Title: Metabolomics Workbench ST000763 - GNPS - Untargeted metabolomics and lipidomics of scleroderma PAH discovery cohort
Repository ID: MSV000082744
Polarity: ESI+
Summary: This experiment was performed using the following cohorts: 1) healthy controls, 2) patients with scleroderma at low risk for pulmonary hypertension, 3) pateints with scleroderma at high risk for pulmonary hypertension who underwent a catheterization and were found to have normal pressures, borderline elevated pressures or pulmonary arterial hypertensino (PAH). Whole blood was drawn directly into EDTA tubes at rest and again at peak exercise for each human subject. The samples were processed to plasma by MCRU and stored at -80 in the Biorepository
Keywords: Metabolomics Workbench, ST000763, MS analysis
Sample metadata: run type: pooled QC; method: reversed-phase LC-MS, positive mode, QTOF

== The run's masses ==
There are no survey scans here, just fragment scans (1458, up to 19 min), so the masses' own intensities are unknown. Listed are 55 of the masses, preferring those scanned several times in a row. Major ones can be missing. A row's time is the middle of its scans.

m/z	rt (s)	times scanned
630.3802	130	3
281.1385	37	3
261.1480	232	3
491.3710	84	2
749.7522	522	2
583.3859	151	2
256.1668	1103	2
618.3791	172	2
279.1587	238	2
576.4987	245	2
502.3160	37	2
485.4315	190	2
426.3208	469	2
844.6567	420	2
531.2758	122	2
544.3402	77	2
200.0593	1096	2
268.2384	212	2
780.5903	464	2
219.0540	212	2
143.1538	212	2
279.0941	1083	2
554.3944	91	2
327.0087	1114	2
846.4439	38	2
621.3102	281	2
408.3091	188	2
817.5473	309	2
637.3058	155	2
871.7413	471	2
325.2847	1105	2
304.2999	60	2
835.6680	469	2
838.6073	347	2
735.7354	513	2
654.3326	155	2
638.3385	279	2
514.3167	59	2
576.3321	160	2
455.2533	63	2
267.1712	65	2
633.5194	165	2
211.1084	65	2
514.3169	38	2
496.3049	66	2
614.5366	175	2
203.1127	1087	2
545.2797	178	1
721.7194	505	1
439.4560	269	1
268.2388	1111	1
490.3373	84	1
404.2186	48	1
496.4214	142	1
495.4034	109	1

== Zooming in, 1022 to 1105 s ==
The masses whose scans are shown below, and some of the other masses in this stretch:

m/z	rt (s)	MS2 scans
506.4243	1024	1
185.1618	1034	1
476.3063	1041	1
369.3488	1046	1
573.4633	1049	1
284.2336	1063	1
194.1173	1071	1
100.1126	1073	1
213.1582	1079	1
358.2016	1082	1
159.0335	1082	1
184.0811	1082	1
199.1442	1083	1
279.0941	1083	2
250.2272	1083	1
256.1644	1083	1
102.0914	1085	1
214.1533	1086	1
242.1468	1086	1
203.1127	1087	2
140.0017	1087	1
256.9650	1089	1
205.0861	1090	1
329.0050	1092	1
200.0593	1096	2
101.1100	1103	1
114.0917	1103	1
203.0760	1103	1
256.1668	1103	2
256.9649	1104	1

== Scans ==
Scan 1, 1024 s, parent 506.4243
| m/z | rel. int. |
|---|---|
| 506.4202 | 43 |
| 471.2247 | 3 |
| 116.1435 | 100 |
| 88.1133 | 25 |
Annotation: By mass alone: 116.1435 C7H18N+, 88.1133 C5H14N+. Ranked ion formulas (unconfirmed): C31H56NO4+ 0.39; C28H60NO4S+ 0.15. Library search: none.

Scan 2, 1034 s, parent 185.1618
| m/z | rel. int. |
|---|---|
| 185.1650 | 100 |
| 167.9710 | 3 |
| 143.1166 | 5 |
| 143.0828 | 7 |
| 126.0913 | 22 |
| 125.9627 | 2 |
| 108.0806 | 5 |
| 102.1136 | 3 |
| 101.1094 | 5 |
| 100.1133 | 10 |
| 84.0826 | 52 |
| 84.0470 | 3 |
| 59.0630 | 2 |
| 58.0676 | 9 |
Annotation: Formula: undetermined. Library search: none.

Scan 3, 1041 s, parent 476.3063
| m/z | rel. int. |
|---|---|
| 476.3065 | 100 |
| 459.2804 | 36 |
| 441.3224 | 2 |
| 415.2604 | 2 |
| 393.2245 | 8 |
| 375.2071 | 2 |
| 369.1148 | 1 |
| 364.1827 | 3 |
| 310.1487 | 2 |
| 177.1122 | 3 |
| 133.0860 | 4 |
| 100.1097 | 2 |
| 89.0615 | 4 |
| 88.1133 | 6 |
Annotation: Precursor loses NH3 to 459.2804. By mass alone: 88.1133 C5H14N+. Formula: undetermined. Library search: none.

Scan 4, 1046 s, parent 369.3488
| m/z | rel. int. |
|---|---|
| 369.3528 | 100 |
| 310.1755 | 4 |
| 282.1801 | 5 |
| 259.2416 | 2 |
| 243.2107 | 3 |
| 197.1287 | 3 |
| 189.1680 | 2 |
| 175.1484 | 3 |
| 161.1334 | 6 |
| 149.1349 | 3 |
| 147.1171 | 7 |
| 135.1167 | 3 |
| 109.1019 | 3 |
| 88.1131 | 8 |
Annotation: By mass alone: 161.1334 C12H17+, 147.1171 C11H15+, 135.1167 C10H15+, 109.1019 C8H13+, 88.1131 C5H14N+. Ranked ion formulas (unconfirmed): C22H45N2O2+ 0.18. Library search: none.

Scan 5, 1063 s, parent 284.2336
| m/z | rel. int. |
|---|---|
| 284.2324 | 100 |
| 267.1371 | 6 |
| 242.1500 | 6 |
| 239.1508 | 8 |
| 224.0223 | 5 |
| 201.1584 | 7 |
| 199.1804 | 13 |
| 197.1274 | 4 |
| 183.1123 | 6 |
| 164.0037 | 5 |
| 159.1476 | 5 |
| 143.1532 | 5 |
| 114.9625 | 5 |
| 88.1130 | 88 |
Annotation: By mass alone: 143.1532 C8H19N2+, 88.1130 C5H14N+. Ranked ion formulas (unconfirmed): C15H30N3O2+ 0.15. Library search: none.

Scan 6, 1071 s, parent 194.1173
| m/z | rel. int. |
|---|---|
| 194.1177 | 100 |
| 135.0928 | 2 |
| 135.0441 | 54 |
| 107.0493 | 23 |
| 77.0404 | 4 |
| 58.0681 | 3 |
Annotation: [M]+ of C11H16NO2; best candidate, uncertain: (4-carboxyphenyl)methyl-trimethylazanium, C[N+](C)(C)Cc1ccc(C(=O)O)cc1. Estimated probability 0.55.
Assigned peaks:
- 107.0493 C7H7O+ (loss of C4H9NO)
- 135.0441 C8H7O2+ (loss of C3H9N)
- 194.1177 C11H16NO2+ precursor
Ranked candidates for C11H16NO2 [M]+:
- 0.55 (4-carboxyphenyl)methyl-trimethylazanium, C[N+](C)(C)Cc1ccc(C(=O)O)cc1
- 0.06 (3-carboxyphenyl)methyl-trimethylazanium, C[N+](C)(C)Cc1cccc(C(=O)O)c1
- 0.39 none of these

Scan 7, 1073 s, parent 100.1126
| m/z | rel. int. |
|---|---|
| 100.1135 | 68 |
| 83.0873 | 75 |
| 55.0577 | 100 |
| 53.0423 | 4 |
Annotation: Ion formula C6H14N+; adduct and structure open.

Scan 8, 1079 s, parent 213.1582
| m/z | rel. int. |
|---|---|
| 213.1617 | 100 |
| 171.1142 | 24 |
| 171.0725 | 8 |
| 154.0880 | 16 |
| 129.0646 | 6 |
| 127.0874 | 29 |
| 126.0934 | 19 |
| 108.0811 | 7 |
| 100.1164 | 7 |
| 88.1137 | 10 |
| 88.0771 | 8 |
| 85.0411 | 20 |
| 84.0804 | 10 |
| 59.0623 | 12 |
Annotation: By mass alone: 108.0811 C7H10N+, 88.0771 C4H10NO+, 84.0804 C5H10N+. Often a marker: 84.0804 (lysine or pipecolate immonium); isomers are possible. Formula: undetermined. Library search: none.

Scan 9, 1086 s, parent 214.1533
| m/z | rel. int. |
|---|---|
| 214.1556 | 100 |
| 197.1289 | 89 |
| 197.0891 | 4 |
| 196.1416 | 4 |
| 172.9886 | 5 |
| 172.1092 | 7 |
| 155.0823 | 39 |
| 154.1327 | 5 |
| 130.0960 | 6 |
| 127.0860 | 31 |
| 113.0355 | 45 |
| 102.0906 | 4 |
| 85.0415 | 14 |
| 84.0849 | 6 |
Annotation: Likely formula C10H19N3O2 ([M+H]+, ion C10H20N3O2+). Estimated probability 0.77.
Assigned peaks:
- 102.0906 C5H12NO+
- 113.0355 C4H5N2O2+
- 127.0860 C6H11N2O+ (loss of C4H9NO)
- 155.0823 C7H11N2O2+ (loss of C3H9N)
- 172.1092 C7H14N3O2+ (loss of C3H6)
- 197.1289 C10H17N2O2+ (loss of NH3)
- 214.1556 C10H20N3O2+ precursor

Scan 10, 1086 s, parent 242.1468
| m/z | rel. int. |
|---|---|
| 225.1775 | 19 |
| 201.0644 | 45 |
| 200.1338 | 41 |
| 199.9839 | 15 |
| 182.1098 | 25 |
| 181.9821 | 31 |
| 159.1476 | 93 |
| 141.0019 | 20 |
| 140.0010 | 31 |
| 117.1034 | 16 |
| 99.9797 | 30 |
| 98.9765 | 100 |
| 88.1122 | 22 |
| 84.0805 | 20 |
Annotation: By mass alone: 117.1034 C5H13N2O+, 88.1122 C5H14N+, 84.0805 C5H10N+. Often a marker: 84.0805 (lysine or pipecolate immonium); isomers are possible. Formula: undetermined. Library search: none.

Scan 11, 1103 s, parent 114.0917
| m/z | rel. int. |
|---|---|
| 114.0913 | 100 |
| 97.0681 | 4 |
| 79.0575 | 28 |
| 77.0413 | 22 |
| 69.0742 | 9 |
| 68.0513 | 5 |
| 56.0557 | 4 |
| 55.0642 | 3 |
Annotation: Ion formula C6H12NO+; adduct and structure open. This scan alone may not settle the call.

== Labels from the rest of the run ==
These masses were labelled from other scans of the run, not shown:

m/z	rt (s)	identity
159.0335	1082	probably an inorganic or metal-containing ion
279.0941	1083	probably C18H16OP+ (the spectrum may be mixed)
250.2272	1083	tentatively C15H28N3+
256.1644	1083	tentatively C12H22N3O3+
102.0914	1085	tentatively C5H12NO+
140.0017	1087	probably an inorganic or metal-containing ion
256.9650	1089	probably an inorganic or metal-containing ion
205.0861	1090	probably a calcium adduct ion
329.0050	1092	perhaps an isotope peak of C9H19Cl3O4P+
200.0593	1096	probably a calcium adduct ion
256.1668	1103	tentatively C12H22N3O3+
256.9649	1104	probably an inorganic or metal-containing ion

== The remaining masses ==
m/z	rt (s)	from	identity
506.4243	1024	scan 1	unknown
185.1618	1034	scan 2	unknown
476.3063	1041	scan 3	unknown
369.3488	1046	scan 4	unknown
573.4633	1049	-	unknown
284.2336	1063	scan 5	unknown
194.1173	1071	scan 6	tentatively (4-carboxyphenyl)methyl-trimethylazanium, C11H16NO2 [M]+, usually a lab contaminant
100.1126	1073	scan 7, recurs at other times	probably C6H14N+ (perhaps background, or a peak's tail)
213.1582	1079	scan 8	unknown
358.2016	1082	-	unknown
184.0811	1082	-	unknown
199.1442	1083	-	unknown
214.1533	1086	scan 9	probably C10H19N3O2 [M+H]+
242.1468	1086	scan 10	unknown
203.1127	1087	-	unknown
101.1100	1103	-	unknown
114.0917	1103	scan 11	probably C6H12NO+
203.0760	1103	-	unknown